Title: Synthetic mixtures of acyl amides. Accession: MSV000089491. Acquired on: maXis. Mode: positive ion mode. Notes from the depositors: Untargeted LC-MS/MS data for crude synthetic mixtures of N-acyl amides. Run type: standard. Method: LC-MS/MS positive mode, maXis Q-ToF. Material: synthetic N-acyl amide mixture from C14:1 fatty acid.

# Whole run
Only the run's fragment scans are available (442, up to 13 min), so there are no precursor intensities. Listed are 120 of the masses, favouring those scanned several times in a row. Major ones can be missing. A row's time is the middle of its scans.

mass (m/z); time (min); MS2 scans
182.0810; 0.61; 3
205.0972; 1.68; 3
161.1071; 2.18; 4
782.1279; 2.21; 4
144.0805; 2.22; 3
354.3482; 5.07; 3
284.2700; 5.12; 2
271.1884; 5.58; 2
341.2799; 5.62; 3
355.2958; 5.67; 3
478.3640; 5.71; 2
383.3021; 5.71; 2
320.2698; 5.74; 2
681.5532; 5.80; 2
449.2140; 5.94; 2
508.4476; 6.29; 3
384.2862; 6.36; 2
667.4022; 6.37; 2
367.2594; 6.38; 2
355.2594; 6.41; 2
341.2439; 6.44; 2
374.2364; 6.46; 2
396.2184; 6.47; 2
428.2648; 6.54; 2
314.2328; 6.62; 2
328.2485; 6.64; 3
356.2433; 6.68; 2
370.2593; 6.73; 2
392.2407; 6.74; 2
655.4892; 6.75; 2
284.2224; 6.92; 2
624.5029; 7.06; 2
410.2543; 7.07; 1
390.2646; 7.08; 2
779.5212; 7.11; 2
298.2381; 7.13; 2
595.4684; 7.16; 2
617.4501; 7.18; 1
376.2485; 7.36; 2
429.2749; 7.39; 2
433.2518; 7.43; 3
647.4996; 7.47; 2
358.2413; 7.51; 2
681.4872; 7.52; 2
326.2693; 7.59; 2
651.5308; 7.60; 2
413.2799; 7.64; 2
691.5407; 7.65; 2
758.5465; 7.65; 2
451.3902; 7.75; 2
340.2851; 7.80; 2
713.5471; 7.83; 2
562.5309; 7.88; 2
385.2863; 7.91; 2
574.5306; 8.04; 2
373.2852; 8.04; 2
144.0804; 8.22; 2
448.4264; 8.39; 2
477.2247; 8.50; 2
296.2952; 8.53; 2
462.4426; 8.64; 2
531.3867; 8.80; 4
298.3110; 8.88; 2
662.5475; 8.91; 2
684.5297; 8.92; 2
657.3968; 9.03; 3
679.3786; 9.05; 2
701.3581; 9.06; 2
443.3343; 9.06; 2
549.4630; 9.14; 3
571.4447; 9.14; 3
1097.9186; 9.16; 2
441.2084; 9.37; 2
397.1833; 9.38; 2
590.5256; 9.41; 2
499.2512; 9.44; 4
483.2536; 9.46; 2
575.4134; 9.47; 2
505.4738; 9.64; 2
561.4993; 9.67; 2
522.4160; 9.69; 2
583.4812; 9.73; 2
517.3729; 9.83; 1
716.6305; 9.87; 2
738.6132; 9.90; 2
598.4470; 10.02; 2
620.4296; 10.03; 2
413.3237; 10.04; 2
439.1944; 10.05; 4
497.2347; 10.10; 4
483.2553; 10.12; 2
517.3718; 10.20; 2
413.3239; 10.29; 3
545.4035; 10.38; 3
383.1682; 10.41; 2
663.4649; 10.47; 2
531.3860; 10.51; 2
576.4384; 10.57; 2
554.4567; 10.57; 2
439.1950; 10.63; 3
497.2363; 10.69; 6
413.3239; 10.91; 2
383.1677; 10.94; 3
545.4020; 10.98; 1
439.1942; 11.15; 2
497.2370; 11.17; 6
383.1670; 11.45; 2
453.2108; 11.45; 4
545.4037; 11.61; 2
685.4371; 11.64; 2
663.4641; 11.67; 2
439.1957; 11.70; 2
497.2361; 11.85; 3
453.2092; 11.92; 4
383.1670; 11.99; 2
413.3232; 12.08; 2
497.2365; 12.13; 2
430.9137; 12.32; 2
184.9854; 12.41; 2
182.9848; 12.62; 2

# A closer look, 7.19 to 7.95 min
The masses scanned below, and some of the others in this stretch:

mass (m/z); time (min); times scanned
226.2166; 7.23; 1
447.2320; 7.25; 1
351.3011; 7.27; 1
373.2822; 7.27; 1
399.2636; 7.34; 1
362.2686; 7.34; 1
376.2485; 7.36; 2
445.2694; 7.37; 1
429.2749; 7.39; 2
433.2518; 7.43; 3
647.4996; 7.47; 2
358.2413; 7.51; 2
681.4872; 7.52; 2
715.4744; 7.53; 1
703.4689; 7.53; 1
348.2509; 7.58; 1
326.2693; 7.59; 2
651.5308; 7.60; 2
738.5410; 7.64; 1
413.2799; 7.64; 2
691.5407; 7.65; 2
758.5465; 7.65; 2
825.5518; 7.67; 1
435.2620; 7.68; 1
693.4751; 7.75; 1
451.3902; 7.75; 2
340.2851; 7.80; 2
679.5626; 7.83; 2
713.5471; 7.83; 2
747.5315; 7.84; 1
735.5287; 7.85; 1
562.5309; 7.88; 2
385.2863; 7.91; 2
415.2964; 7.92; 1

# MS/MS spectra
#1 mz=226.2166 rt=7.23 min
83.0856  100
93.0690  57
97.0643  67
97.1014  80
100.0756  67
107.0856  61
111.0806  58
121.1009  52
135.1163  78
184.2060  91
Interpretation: Composition C14H28NO+; not identified further.
Annotated peaks: 184.2060 C12H26N+ (loss of C2H2O); 121.1009 C9H13+; 111.0806 C7H11O+; 107.0856 C8H11+; 100.0756 C5H10NO+; 97.1014 C7H13+; 97.0643 C6H9O+; 93.0690 C7H9+; 83.0856 C6H11+

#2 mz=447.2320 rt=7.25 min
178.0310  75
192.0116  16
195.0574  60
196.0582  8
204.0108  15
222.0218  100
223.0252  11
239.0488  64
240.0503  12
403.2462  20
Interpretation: Not annotated.

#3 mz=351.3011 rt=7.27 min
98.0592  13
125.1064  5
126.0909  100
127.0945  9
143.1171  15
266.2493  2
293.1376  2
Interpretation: Ion formula probably C21H39N2O2+.
Annotated peaks: 143.1171 C7H15N2O+; 126.0909 C7H12NO+; 125.1064 C7H13N2+; 98.0592 C5H8NO+

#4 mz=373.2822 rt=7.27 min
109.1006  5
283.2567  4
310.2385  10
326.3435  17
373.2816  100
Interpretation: Ion formula probably C21H38N2NaO2+. This ion alone may not settle the call.

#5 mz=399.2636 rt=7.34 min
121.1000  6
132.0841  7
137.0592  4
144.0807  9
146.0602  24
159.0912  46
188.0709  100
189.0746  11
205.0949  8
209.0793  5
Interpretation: C24H35N2O3+; most likely C24H34N2O3 as [M+H]+. No structure assigned. Class: Carboxylic acids and derivatives.
Annotated peaks: 188.0709 C11H10NO2+; 159.0912 C10H11N2+; 146.0602 C9H8NO+; 144.0807 C10H10N+; 137.0592 C8H9O2+; 121.1000 C9H13+

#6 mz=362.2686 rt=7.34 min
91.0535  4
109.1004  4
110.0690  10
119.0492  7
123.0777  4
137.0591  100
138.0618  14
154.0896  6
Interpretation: C22H35NO3, seen as [M+H]+: FA 14:1 amide of dopamine. Double-bond position and branching are not determined. Class: N-acyl amide.
Annotated peaks: 137.0591 C8H9O2+; 119.0492 C8H7O+; 109.1004 C8H13+; 91.0535 C7H7+

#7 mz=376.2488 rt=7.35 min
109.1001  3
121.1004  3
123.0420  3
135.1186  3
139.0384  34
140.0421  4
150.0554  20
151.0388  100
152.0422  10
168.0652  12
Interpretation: Composition C22H34NO4+; not identified further.
Annotated peaks: 168.0652 C8H10NO3+; 151.0388 C8H7O3+; 150.0554 C8H8NO2+; 139.0384 C7H7O3+

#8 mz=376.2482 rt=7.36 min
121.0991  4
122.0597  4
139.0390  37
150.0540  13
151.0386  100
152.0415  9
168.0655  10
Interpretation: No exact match. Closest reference: 3-hydroxytetradecanoyl dopamine, CCCCCCCCCCCC(O)CC(=O)NCCc1ccc(O)c(O)c1 ([M+H-H2O]+ 362.2690), shifted by +13.9793 (+O -H2). Ion formula C22H34NO4+. The scaffold is a hypothesis.
Annotated peaks: 168.0655 C8H10NO3+; 151.0386 C8H7O3+; 150.0540 C8H8NO2+

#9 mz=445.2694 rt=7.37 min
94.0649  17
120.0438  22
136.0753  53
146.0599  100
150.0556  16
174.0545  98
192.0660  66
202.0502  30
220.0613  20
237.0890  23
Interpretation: Small ions: 136.0753 C8H10NO+, 94.0649 C6H8N+.

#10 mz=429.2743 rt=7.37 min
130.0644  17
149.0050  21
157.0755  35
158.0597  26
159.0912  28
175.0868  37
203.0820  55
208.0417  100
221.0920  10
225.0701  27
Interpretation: Small ions: 159.0912 C10H11N2+, 157.0755 C10H9N2+, 130.0644 C9H8N+.

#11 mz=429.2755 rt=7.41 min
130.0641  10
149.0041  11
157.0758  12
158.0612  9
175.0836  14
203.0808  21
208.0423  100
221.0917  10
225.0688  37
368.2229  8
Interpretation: Small ions: 157.0758 C10H9N2+, 130.0641 C9H8N+.

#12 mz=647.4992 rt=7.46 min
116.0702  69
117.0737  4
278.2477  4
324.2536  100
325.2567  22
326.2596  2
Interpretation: Composition C38H67N2O6+; not identified further. Class: Carboxylic acids and derivatives.
Annotated peaks: 324.2536 C19H34NO3+; 278.2477 C18H32NO+; 116.0702 C5H10NO2+

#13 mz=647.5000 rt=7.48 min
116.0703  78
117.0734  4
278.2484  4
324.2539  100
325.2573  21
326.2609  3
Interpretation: Composition C38H67N2O6+; not identified further. Class: Carboxylic acids and derivatives.
Annotated peaks: 324.2539 C19H34NO3+; 278.2484 C18H32NO+; 116.0703 C5H10NO2+

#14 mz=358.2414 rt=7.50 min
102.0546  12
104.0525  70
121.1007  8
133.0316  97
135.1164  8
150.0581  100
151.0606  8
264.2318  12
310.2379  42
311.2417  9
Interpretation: Ion formula probably C19H36NO3S+. Class: Carboxylic acids and derivatives.
Annotated peaks: 310.2379 C18H32NO3+ (loss of CH4S); 264.2318 C17H30NO+ (loss of C2H6O2S); 150.0581 C5H12NO2S+; 135.1164 C10H15+; 133.0316 C5H9O2S+; 121.1007 C9H13+; 104.0525 C4H10NS+; 102.0546 C4H8NO2+

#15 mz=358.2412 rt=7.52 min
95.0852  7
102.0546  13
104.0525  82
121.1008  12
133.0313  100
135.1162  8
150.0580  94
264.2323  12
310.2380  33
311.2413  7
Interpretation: Ion formula probably C19H36NO3S+. Class: Carboxylic acids and derivatives.
Annotated peaks: 310.2380 C18H32NO3+ (loss of CH4S); 264.2323 C17H30NO+ (loss of C2H6O2S); 150.0580 C5H12NO2S+; 135.1162 C10H15+; 133.0313 C5H9O2S+; 121.1008 C9H13+; 104.0525 C4H10NS+; 102.0546 C4H8NO2+; 95.0852 C7H11+

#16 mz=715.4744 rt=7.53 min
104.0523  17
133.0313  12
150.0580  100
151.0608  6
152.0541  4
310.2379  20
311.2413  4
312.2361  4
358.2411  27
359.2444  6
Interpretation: Tentatively the lipid FA 14:1 amide of methionine (C19H35NO3S, [2M+H]+). This ion alone may not settle the call.
Annotated peaks: 358.2411 C19H36NO3S+; 310.2379 C18H32NO3+; 150.0580 C5H12NO2S+; 133.0313 C5H9O2S+; 104.0523 C4H10NS+

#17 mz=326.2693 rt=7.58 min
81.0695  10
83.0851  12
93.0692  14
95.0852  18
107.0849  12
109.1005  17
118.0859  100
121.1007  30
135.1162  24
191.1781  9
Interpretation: Composition C19H36NO3+; not identified further. Class: Carboxylic acids and derivatives.
Annotated peaks: 191.1781 C14H23+; 135.1162 C10H15+; 121.1007 C9H13+; 118.0859 C5H12NO2+; 109.1005 C8H13+; 107.0849 C8H11+; 95.0852 C7H11+; 93.0692 C7H9+; 83.0851 C6H11+; 81.0695 C6H9+

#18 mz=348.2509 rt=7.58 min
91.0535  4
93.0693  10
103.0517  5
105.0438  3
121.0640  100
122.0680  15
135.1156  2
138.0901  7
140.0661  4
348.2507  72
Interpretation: C19H35NNaO3+; most likely C19H35NO3 as [M+Na]+. No structure assigned. Class: Carboxylic acids and derivatives. This ion alone may not settle the call.
Annotated peaks: 348.2507 precursor; 138.0901 C8H12NO+; 121.0640 C8H9O+; 93.0693 C7H9+

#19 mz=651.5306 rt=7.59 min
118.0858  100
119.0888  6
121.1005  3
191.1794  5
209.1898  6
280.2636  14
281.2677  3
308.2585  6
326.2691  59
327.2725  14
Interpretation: Elutes with scan 18, and the two masses fit one molecule, C19H35NO3, as [M+Na]+ there and [2M+H]+ here. The ion is then C38H71N2O6+.
Annotated peaks: 326.2691 C19H36NO3+; 308.2585 C19H34NO2+; 280.2636 C18H34NO+; 209.1898 C14H25O+; 191.1794 C14H23+; 118.0858 C5H12NO2+

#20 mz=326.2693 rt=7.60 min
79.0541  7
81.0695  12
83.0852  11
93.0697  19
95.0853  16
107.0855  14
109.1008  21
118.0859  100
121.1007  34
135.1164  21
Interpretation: Elutes with scan 18, and the two masses fit one molecule, C19H35NO3, as [M+Na]+ there and [M+H]+ here. So this ion is probably C19H36NO3+.
Annotated peaks: 135.1164 C10H15+; 121.1007 C9H13+; 118.0859 C5H12NO2+; 109.1008 C8H13+; 107.0855 C8H11+; 95.0853 C7H11+; 93.0697 C7H9+; 83.0852 C6H11+; 81.0695 C6H9+; 79.0541 C6H7+

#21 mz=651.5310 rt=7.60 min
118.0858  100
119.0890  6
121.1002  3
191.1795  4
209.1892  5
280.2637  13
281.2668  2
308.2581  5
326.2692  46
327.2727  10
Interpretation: Elutes with scan 18, and the two masses fit one molecule, C19H35NO3, as [M+Na]+ there and [2M+H]+ here. So this ion is probably C38H71N2O6+.
Annotated peaks: 326.2692 C19H36NO3+; 308.2581 C19H34NO2+; 280.2637 C18H34NO+; 209.1892 C14H25O+; 191.1795 C14H23+; 118.0858 C5H12NO2+

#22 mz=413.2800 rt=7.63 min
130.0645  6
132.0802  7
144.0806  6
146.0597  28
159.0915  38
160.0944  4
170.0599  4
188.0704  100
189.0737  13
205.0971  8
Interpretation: Composition C25H37N2O3+; not identified further. Class: Carboxylic acids and derivatives.
Annotated peaks: 205.0971 C11H13N2O2+; 188.0704 C11H10NO2+; 170.0599 C11H8NO+; 159.0915 C10H11N2+; 146.0597 C9H8NO+; 144.0806 C10H10N+; 132.0802 C9H10N+; 130.0645 C9H8N+

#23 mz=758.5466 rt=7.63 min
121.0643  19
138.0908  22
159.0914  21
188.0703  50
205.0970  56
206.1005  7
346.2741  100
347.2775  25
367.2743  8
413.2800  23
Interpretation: Small ions: 159.0914 C10H11N2+, 121.0643 C8H9O+.

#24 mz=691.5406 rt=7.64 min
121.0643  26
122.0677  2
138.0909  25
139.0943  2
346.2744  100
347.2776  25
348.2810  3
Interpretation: Possibly a dimer of the ion at 346.2744. Tentative formulas, best first: C37H76N2O7P+, score 0.36. Small ions: 138.0909 C8H12NO+, 121.0643 C8H9O+.

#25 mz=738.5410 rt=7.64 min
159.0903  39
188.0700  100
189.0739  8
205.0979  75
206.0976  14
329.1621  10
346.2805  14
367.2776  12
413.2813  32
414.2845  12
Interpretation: No annotation.

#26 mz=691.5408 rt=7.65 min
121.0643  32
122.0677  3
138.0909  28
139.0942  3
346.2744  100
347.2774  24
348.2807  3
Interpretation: Possibly a dimer of the ion at 346.2744. Tentative formulas, best first: C37H76N2O7P+, score 0.31. Small ions: 138.0909 C8H12NO+, 121.0643 C8H9O+.

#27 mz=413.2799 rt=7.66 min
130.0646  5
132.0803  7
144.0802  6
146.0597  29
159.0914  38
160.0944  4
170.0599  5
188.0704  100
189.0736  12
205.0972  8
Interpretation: Composition C25H37N2O3+; not identified further. Class: Carboxylic acids and derivatives.
Annotated peaks: 205.0972 C11H13N2O2+; 188.0704 C11H10NO2+; 170.0599 C11H8NO+; 159.0914 C10H11N2+; 146.0597 C9H8NO+; 144.0802 C10H10N+; 132.0803 C9H10N+; 130.0646 C9H8N+

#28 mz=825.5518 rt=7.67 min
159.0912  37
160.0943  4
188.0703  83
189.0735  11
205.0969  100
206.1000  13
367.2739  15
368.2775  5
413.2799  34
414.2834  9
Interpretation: C50H73N4O6+; most likely C25H36N2O3 as [2M+H]+. No structure assigned. This ion alone may not settle the call.
Annotated peaks: 413.2799 C25H37N2O3+; 367.2739 C24H35N2O+; 205.0969 C11H13N2O2+; 188.0703 C11H10NO2+; 159.0912 C10H11N2+

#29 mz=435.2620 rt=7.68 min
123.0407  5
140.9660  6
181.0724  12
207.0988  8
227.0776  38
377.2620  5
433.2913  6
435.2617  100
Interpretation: Comes out with scan 28, and the two masses fit one molecule, C25H36N2O3, as [2M+H]+ there and [M+Na]+ here. The ion is then C25H36N2NaO3+.
Annotated peaks: 435.2617 precursor; 227.0776 C11H12N2NaO2+; 207.0988 C10H16NaO3+; 181.0724 C10H10N2Na+

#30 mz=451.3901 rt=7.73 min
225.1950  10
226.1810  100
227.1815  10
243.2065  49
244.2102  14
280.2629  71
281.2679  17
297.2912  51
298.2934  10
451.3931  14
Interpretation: Unassigned.

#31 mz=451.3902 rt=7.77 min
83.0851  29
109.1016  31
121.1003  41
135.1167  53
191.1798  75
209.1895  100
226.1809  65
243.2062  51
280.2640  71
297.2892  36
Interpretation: Tentative formulas, best first: C27H51N2O3+, score 0.60. The first would be C27H50N2O3 as [M+H]+. Assuming C27H51N2O3+: peaks explained: 297.2892 C18H37N2O+, 280.2640 C18H34NO+, 243.2062 C13H27N2O2+, 209.1895 C14H25O+, 191.1798 C14H23+, 135.1167 C10H15+, 121.1003 C9H13+, 109.1016 C8H13+, 83.0851 C6H11+.

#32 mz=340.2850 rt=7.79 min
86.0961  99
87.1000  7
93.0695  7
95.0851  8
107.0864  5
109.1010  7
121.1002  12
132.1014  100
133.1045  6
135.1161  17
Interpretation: Composition C20H38NO3+; not identified further. Class: Carboxylic acids and derivatives. May be an in-source fragment.
Annotated peaks: 135.1161 C10H15+; 132.1014 C6H14NO2+; 121.1002 C9H13+; 109.1010 C8H13+; 95.0851 C7H11+; 93.0695 C7H9+; 86.0961 C5H12N+

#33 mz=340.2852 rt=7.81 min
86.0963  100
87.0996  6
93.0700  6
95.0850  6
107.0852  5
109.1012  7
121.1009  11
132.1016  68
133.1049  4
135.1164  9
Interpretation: Composition C20H38NO3+; not identified further. Class: Carboxylic acids and derivatives. May be an in-source fragment.
Annotated peaks: 135.1164 C10H15+; 132.1016 C6H14NO2+; 121.1009 C9H13+; 109.1012 C8H13+; 107.0852 C8H11+; 95.0850 C7H11+; 93.0700 C7H9+; 86.0963 C5H12N+

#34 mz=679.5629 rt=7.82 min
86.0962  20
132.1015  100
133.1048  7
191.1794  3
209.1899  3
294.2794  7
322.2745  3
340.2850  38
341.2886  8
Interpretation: Composition C40H75N2O6+; not identified further. Class: Carboxylic acids and derivatives.
Annotated peaks: 340.2850 C20H38NO3+; 294.2794 C19H36NO+; 132.1015 C6H14NO2+; 86.0962 C5H12N+

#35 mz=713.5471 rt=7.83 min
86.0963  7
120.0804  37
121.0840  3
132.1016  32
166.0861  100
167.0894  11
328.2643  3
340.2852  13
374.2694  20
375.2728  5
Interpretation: Ion formula probably C43H73N2O6+.
Annotated peaks: 374.2694 C23H36NO3+; 340.2852 C20H38NO3+; 166.0861 C9H12NO2+; 132.1016 C6H14NO2+; 120.0804 C8H10N+; 86.0963 C5H12N+

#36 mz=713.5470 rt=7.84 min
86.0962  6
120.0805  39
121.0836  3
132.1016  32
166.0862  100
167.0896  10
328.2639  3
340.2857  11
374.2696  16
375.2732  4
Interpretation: Ion formula probably C43H73N2O6+.
Annotated peaks: 374.2696 C23H36NO3+; 340.2857 C23H36N2+•; 166.0862 C9H12NO2+; 132.1016 C6H14NO2+; 120.0805 C8H10N+; 86.0962 C5H12N+

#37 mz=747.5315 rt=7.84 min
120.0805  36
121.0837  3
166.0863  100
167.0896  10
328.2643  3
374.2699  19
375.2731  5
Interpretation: Small ions: 166.0863 C9H12NO2+, 120.0805 C8H10N+.

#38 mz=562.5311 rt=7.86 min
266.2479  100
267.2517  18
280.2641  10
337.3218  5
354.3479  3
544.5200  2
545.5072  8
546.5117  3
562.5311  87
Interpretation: Tentative formulas, best first: C35H68N3O2+, score 0.85. The first would be C35H67N3O2 as [M+H]+. Assuming C35H68N3O2+: assigned ions: 337.3218 C21H41N2O+, 280.2641 C18H34NO+, 266.2479 C17H32NO+.

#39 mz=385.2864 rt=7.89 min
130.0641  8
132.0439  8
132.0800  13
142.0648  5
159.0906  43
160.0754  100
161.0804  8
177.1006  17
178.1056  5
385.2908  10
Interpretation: C24H37N2O2+; most likely C24H36N2O2 as [M+H]+. No structure assigned. Class: Indoles and derivatives.
Annotated peaks: 160.0754 C10H10NO+; 159.0906 C10H11N2+; 142.0648 C10H8N+; 132.0800 C9H10N+; 132.0439 C8H6NO+; 130.0641 C9H8N+

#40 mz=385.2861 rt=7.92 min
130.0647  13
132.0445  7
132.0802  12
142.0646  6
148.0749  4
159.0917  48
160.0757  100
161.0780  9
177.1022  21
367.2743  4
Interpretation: C24H37N2O2+; most likely C24H36N2O2 as [M+H]+. No structure assigned. Class: Indoles and derivatives.
Annotated peaks: 177.1022 C10H13N2O+; 160.0757 C10H10NO+; 159.0917 C10H11N2+; 148.0749 C9H10NO+; 142.0646 C10H8N+; 132.0802 C9H10N+; 132.0445 C8H6NO+; 130.0647 C9H8N+

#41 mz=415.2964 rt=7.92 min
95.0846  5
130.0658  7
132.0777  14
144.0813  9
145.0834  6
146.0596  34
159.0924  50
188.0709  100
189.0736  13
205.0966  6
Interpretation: [M+H]+ of Trp-C14:0 (C25H38N2O3); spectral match. CCCCCCCCCCCCCC(=O)NC(Cc1c[nH]c2ccccc12)C(=O)O Chain isomers are possible.
Annotated peaks: 205.0966 C11H13N2O2+; 188.0709 C11H10NO2+; 146.0596 C9H8NO+; 144.0813 C10H10N+; 95.0846 C7H11+

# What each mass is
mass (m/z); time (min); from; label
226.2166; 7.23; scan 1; C14H28NO+
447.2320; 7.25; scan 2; unknown
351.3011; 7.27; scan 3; tentatively C21H39N2O2+
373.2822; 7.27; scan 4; tentatively C21H38N2NaO2+
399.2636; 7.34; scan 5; probably C24H34N2O3 [M+H]+
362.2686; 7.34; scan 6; putatively FA 14:1 amide of dopamine, C22H35NO3 [M+H]+
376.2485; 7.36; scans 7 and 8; C22H34NO4+
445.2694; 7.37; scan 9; unknown
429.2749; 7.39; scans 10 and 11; unknown
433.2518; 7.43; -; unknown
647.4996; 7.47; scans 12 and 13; C38H67N2O6+
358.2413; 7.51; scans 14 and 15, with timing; probably [M+H]+ of the molecule that gives 715.4744 (tentatively FA 14:1 amide of methionine)
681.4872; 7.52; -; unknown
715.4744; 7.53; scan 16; tentatively FA 14:1 amide of methionine, C19H35NO3S [2M+H]+
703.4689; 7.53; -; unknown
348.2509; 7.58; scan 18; probably C19H35NO3 [M+Na]+
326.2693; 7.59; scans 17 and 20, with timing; probably [M+H]+ of the molecule that gives 348.2509 (C19H35NO3)
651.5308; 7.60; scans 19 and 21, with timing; probably [2M+H]+ of the molecule that gives 348.2509 (C19H35NO3)
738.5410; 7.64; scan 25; unknown
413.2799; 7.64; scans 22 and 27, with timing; probably [M+H]+ of the molecule that gives 435.2620 (C25H36N2O3)
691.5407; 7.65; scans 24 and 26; unknown
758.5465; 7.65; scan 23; unknown
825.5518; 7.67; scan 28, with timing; probably [2M+H]+ of the molecule that gives 435.2620 (C25H36N2O3)
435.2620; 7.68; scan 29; probably C25H36N2O3 [M+Na]+
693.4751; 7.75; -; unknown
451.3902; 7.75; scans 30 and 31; unknown
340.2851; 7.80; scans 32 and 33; C20H38NO3+
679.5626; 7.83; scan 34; C40H75N2O6+
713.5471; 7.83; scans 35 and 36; tentatively C43H73N2O6+
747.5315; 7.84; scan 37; unknown
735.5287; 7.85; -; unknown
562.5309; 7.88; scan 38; unknown
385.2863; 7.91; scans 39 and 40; probably C24H36N2O2 [M+H]+
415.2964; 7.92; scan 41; putatively Trp-C14:0 or an isomer, C25H38N2O3 [M+H]+

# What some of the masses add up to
- At 7.53 min, 2 masses probably come from one molecule, tentatively FA 14:1 amide of methionine (C19H35NO3S): 715.4744 [2M+H]+ and 358.2413 [M+H]+.
- At 7.58 min, 3 masses probably come from one molecule, C19H35NO3: 348.2509 [M+Na]+, 326.2693 [M+H]+ and 651.5308 [2M+H]+.
- At 7.68 min, 3 masses probably come from one molecule, C25H36N2O3: 435.2620 [M+Na]+, 413.2799 [M+H]+ and 825.5518 [2M+H]+.